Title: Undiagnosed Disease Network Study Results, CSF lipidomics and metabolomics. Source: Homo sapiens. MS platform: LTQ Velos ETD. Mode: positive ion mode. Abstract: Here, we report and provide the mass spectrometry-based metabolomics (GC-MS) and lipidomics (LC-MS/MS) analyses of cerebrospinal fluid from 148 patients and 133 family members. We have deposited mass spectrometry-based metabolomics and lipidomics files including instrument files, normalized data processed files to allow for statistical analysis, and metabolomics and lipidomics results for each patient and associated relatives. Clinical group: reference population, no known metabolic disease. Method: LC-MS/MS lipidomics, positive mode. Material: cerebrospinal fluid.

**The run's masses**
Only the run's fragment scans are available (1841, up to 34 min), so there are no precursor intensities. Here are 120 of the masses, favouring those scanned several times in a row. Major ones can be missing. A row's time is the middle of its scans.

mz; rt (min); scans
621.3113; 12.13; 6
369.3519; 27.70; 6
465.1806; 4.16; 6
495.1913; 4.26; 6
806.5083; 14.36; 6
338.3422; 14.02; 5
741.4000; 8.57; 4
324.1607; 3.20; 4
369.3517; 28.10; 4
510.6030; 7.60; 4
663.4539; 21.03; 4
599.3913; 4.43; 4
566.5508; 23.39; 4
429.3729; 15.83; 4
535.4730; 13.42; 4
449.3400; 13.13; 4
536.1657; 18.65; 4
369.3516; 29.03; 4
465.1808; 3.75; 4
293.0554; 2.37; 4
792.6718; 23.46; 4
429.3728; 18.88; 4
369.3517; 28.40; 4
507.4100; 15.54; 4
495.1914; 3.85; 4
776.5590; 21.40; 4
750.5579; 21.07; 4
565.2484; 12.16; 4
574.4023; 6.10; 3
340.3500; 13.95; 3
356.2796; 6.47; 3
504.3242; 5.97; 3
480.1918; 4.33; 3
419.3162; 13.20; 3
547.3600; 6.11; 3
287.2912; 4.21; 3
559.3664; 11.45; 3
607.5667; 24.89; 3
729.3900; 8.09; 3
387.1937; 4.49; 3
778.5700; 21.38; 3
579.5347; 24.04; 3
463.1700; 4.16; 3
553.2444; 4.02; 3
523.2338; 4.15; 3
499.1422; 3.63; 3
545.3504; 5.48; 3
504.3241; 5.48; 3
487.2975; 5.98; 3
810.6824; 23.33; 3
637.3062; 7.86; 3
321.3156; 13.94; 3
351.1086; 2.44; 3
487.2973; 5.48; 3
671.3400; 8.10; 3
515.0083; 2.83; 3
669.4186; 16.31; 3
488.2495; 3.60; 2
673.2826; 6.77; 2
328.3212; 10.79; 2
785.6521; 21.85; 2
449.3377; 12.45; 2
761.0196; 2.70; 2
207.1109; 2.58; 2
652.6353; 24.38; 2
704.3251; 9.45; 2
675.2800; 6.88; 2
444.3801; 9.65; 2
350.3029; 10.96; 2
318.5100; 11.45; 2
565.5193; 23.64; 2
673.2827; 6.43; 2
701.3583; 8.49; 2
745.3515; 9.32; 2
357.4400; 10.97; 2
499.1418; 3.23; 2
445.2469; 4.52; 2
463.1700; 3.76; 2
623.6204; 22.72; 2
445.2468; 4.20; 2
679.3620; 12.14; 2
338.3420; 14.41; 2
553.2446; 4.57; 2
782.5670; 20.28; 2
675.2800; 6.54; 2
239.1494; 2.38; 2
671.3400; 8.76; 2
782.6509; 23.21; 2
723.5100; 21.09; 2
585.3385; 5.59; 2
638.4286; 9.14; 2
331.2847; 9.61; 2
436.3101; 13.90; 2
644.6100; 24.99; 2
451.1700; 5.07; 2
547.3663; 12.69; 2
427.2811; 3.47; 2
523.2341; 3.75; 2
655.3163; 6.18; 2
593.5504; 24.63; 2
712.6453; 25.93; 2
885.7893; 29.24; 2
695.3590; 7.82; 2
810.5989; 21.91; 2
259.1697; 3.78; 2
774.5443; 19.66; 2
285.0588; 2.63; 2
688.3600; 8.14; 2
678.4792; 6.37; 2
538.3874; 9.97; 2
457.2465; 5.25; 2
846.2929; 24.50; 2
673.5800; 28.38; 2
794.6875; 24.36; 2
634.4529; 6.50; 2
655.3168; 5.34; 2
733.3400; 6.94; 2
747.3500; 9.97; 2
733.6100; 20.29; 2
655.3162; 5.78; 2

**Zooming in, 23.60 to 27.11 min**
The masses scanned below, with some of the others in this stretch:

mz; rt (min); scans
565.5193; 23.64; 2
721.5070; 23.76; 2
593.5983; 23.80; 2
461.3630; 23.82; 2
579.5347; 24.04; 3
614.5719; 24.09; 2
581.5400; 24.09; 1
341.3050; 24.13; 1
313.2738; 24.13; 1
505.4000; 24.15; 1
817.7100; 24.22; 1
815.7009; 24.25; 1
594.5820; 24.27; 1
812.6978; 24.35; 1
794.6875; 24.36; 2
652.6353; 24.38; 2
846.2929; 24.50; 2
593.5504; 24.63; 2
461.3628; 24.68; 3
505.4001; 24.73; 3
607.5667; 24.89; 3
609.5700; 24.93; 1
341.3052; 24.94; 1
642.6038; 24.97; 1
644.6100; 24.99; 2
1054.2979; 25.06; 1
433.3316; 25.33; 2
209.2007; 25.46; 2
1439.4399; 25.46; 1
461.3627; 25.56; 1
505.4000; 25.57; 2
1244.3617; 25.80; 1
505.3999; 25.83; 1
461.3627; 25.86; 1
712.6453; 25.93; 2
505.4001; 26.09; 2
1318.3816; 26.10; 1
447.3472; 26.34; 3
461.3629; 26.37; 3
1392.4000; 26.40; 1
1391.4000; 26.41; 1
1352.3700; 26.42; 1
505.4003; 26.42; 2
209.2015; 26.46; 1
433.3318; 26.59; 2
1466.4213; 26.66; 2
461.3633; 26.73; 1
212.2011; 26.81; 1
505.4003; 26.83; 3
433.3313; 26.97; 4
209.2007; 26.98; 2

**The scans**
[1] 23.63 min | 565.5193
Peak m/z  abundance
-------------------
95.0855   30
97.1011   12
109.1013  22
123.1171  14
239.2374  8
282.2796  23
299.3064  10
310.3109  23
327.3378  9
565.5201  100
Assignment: Ion formula probably C36H69O4+.
Assigned peaks: 565.5201 = C36H69O4+ precursor; 239.2374 = C16H31O+; 123.1171 = C9H15+; 109.1013 = C8H13+; 97.1011 = C7H13+; 95.0855 = C7H11+

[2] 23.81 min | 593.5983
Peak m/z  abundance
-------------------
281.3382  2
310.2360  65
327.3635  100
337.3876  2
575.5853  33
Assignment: [M+H]+ of C38H76N2O2; a weak lead is CCCCCCCCCCCCCCCCCC(=O)NCCNC(=O)CCCCCCCCCCCCCCCCC or something close to it. This scan alone may not settle the call. Estimated probability 0.53.
Assigned peaks: 327.3635 = C22H47O+

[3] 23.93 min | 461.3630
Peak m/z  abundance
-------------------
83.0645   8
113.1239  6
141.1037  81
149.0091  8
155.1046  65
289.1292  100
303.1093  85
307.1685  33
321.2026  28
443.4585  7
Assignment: The ion is C29H49O4+. This scan alone may not settle the call. Much of the strong signal is not assigned to this ion.

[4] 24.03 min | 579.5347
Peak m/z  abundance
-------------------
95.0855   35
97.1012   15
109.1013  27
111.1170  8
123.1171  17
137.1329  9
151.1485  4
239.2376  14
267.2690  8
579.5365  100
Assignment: Ion formula probably C37H71O4+.
Assigned peaks: 579.5365 = C37H71O4+ precursor; 267.2690 = C18H35O+; 239.2376 = C16H31O+; 151.1485 = C11H19+; 137.1329 = C10H17+; 123.1171 = C9H15+; 111.1170 = C8H15+; 109.1013 = C8H13+; 97.1012 = C7H13+; 95.0855 = C7H11+

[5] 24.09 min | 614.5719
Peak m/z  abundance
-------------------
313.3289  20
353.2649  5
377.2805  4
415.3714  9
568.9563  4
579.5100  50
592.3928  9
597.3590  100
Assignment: Ion formula probably C37H76NO5+. This scan alone may not settle the call.

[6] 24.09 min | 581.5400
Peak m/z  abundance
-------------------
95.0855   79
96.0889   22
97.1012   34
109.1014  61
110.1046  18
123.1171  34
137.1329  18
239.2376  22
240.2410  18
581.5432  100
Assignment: Small ions: 137.1329 C10H17+, 123.1171 C9H15+, 109.1014 C8H13+, 97.1012 C7H13+, 95.0855 C7H11+.

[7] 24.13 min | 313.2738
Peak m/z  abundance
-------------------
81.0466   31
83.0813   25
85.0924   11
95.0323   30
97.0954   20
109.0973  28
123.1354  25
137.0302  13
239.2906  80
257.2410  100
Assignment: Ion formula probably C19H37O3+. This scan alone may not settle the call. Much of the strong signal is not assigned to this ion.

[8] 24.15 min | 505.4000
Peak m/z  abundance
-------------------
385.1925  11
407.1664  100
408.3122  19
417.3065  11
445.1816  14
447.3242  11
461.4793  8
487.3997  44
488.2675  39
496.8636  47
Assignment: Ion formula probably C30H53N2O4+. This scan alone may not settle the call. Much of the strong signal is not assigned to this ion.

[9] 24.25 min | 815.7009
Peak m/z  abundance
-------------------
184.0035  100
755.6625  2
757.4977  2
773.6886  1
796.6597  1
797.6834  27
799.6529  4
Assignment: The ion is C47H96N2O6P+.

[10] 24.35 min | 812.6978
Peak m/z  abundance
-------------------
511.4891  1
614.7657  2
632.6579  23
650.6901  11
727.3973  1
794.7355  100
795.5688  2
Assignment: Ion formula probably C48H94NO8+. Much of the strong signal is not assigned to this ion.

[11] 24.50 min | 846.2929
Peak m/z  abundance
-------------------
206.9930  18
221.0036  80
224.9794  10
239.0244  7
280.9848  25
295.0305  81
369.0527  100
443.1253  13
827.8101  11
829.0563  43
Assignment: Likely siloxane background ion. This scan alone may not settle the call. Estimated probability 0.93.

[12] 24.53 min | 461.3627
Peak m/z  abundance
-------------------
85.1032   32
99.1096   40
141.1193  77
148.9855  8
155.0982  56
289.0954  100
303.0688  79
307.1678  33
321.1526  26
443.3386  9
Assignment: The ion is C29H49O4+. This scan alone may not settle the call. Much of the strong signal is not assigned to this ion.

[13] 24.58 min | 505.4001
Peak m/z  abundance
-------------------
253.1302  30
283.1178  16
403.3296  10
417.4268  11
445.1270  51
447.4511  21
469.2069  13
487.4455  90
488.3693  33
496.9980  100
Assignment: Ion formula probably C30H53N2O4+. This scan alone may not settle the call.

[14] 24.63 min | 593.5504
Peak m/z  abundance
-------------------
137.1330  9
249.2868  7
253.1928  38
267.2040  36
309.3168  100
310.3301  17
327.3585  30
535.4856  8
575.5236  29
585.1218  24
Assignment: Ion formula probably C38H73O4+.

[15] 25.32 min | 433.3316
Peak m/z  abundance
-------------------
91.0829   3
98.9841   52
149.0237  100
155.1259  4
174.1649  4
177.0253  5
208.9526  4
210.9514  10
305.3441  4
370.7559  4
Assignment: Ion formula probably C27H45O4+. Estimated probability 0.58.
Possible structures for C27H44O4 [M+H]+ (probability): 2-O-decyl 1-O-nonyl benzene-1,2-dicarboxylate, CCCCCCCCCCOC(=O)c1ccccc1C(=O)OCCCCCCCCC (0.16); not listed (0.84)
Assigned peaks: 149.0237 = C8H5O3+

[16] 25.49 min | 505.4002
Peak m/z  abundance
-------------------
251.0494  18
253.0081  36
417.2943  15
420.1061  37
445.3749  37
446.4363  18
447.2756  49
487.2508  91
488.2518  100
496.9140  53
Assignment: Ion formula probably C30H53N2O4+. This scan alone may not settle the call.

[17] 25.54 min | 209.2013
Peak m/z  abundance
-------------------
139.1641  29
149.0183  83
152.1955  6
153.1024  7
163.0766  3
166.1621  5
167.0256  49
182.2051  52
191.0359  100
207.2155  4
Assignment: The ion is C13H25N2+. This scan alone may not settle the call. Much of the strong signal is not assigned to this ion.

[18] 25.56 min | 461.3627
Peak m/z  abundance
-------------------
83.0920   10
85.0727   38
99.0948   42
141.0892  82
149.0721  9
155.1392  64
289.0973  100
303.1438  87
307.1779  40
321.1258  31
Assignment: The ion is C29H49O4+. This scan alone may not settle the call. Much of the strong signal is not assigned to this ion.

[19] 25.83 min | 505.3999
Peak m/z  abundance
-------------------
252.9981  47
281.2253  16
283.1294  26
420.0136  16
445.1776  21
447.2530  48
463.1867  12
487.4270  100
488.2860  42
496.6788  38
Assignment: Ion formula probably C30H53N2O4+. This scan alone may not settle the call. Much of the strong signal is not assigned to this ion.

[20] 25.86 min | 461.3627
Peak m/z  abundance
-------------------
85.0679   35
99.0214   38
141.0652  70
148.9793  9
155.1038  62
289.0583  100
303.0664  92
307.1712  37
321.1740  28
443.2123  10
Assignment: The ion is C29H49O4+. This scan alone may not settle the call. Much of the strong signal is not assigned to this ion.

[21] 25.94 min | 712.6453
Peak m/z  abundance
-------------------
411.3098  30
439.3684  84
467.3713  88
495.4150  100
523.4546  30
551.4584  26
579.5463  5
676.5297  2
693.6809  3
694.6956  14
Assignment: Ion formula probably C43H86NO6+. Much of the strong signal is not assigned to this ion.

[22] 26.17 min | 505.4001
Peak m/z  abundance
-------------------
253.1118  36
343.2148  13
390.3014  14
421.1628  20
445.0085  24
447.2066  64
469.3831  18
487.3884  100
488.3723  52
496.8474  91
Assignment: Ion formula probably C30H53N2O4+.

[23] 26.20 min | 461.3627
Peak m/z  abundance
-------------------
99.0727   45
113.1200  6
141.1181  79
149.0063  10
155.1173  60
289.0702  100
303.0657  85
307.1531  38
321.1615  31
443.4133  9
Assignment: Ion formula probably C29H49O4+. This ion alone may not settle the call. Much of the strong signal is not assigned to this ion.

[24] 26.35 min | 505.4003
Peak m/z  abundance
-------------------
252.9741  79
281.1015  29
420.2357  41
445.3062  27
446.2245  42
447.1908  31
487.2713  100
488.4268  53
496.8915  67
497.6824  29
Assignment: Ion formula probably C30H53N2O4+. This scan alone may not settle the call.

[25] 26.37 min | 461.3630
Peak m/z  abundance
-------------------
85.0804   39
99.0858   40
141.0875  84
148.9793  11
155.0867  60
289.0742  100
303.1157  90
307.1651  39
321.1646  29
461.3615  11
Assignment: Ion formula probably C29H49O4+. This ion alone may not settle the call. Much of the strong signal is not assigned to this ion.

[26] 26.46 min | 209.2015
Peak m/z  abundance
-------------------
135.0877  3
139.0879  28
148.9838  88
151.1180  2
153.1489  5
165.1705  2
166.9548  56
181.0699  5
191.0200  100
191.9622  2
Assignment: The ion is C13H25N2+. This scan alone may not settle the call. Much of the strong signal is not assigned to this ion.

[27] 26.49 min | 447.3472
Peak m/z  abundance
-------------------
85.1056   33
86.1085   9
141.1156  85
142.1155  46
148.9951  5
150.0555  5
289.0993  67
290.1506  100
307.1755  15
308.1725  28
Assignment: Ion formula probably C28H47O4+. Much of the strong signal is not assigned to this ion.

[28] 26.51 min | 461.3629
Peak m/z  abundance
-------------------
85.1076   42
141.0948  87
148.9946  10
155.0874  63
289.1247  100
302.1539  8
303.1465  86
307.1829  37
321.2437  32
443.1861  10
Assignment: Ion formula probably C29H49O4+. This scan alone may not settle the call. Much of the strong signal is not assigned to this ion.

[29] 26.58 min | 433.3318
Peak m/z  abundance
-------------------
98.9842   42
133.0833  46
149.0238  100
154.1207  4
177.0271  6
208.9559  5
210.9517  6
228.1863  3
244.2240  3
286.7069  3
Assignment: Ion formula probably C27H45O4+. Estimated probability 0.58.
Possible structures for C27H44O4 [M+H]+ (probability): 2-O-decyl 1-O-nonyl benzene-1,2-dicarboxylate, CCCCCCCCCCOC(=O)c1ccccc1C(=O)OCCCCCCCCC (0.16); not listed (0.84)
Assigned peaks: 149.0238 = C8H5O3+

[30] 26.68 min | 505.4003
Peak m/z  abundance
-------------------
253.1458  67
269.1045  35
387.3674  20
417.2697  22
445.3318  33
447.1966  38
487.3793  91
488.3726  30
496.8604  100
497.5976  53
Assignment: Ion formula probably C30H53N2O4+. This scan alone may not settle the call.

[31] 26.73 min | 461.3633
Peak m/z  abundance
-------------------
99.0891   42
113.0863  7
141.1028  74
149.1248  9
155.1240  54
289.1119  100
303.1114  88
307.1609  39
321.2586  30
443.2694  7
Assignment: Ion formula probably C29H49O4+. This scan alone may not settle the call. Much of the strong signal is not assigned to this ion.

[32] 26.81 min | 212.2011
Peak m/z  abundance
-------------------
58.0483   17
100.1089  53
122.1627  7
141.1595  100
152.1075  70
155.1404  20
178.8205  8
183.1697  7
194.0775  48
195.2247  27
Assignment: Ion formula probably C13H26NO+. Much of the strong signal is not assigned to this ion.

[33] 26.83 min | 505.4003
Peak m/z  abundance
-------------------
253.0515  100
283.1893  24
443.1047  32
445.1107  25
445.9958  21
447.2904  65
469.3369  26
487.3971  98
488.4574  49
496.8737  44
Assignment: Ion formula probably C30H53N2O4+. This scan alone may not settle the call.

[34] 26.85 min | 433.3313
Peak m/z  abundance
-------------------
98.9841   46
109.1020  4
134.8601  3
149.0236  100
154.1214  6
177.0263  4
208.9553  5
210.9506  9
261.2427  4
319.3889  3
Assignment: Ion formula probably C27H45O4+. Estimated probability 0.58.
Possible structures for C27H44O4 [M+H]+ (probability): 2-O-decyl 1-O-nonyl benzene-1,2-dicarboxylate, CCCCCCCCCCOC(=O)c1ccccc1C(=O)OCCCCCCCCC (0.16); not listed (0.84)
Assigned peaks: 149.0236 = C8H5O3+

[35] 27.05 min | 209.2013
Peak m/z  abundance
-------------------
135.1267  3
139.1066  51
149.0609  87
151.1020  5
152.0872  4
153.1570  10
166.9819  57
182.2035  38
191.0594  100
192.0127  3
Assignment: The ion is C13H25N2+. This scan alone may not settle the call. Much of the strong signal is not assigned to this ion.

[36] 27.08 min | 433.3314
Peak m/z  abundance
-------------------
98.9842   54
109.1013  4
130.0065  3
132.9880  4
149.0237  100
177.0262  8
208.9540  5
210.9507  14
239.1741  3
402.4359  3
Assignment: Ion formula probably C27H45O4+. Estimated probability 0.58.
Possible structures for C27H44O4 [M+H]+ (probability): 2-O-decyl 1-O-nonyl benzene-1,2-dicarboxylate, CCCCCCCCCCOC(=O)c1ccccc1C(=O)OCCCCCCCCC (0.16); not listed (0.84)
Assigned peaks: 149.0237 = C8H5O3+

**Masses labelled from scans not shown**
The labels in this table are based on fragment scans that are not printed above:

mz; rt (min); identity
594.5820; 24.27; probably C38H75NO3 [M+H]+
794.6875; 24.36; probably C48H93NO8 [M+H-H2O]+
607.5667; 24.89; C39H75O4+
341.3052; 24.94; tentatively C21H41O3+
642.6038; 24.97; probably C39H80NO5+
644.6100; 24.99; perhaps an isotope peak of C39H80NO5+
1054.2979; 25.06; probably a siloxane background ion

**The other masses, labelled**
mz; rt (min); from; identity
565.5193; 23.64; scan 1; tentatively C36H69O4+
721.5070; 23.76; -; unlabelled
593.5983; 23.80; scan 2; tentatively CCCCCCCCCCCCCCCCCC(=O)NCCNC(=O)CCCCCCCCCCCCCCCCC or an isomer, C38H76N2O2 [M+H]+, usually a lab contaminant
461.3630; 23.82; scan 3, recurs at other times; probably C29H49O4+ (the spectrum may be mixed) (perhaps background, or a peak's tail)
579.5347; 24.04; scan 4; tentatively C37H71O4+
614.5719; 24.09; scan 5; tentatively C37H76NO5+
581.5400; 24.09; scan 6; unlabelled
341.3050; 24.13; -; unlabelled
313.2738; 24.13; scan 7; tentatively C19H37O3+ (the spectrum may be mixed)
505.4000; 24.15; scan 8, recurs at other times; tentatively C30H53N2O4+ (the spectrum may be mixed) (perhaps background, or a peak's tail)
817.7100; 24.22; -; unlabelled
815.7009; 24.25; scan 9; probably C47H96N2O6P+
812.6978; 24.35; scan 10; tentatively C48H94NO8+ (the spectrum may be mixed)
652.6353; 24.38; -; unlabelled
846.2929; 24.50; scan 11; probably a siloxane background ion
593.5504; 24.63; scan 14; tentatively C38H73O4+
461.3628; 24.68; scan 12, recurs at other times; probably C29H49O4+ (the spectrum may be mixed) (perhaps background, or a peak's tail)
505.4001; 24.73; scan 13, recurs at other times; tentatively C30H53N2O4+ (perhaps background, or a peak's tail)
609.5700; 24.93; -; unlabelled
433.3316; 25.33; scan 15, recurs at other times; tentatively C27H45O4+ (perhaps background, or a peak's tail)
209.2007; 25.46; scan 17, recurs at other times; probably C13H25N2+ (the spectrum may be mixed) (perhaps background, or a peak's tail)
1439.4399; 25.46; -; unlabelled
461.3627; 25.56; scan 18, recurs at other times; probably C29H49O4+ (the spectrum may be mixed) (perhaps background, or a peak's tail)
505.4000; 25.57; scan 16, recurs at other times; tentatively C30H53N2O4+ (perhaps background, or a peak's tail)
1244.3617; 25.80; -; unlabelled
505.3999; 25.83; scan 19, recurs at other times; tentatively C30H53N2O4+ (the spectrum may be mixed) (perhaps background, or a peak's tail)
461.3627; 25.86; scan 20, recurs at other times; probably C29H49O4+ (the spectrum may be mixed) (perhaps background, or a peak's tail)
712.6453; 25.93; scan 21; tentatively C43H86NO6+ (the spectrum may be mixed)
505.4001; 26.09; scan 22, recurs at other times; tentatively C30H53N2O4+ (perhaps background, or a peak's tail)
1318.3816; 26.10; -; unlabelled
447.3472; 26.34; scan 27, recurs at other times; tentatively C28H47O4+ (the spectrum may be mixed) (perhaps background, or a peak's tail)
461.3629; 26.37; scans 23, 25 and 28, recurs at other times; tentatively C29H49O4+ (the spectrum may be mixed) (perhaps background, or a peak's tail)
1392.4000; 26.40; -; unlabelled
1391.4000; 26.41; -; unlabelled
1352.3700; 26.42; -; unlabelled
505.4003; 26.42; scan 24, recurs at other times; tentatively C30H53N2O4+ (perhaps background, or a peak's tail)
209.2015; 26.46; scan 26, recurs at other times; probably C13H25N2+ (the spectrum may be mixed) (perhaps background, or a peak's tail)
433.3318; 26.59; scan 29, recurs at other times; tentatively C27H45O4+ (perhaps background, or a peak's tail)
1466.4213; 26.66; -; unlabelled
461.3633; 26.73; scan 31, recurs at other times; tentatively C29H49O4+ (the spectrum may be mixed) (perhaps background, or a peak's tail)
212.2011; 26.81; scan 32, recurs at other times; tentatively C13H26NO+ (the spectrum may be mixed) (perhaps background, or a peak's tail)
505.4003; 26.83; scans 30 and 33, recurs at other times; tentatively C30H53N2O4+ (perhaps background, or a peak's tail)
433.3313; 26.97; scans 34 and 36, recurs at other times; tentatively C27H45O4+ (perhaps background, or a peak's tail)
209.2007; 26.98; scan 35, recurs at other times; probably C13H25N2+ (the spectrum may be mixed) (perhaps background, or a peak's tail)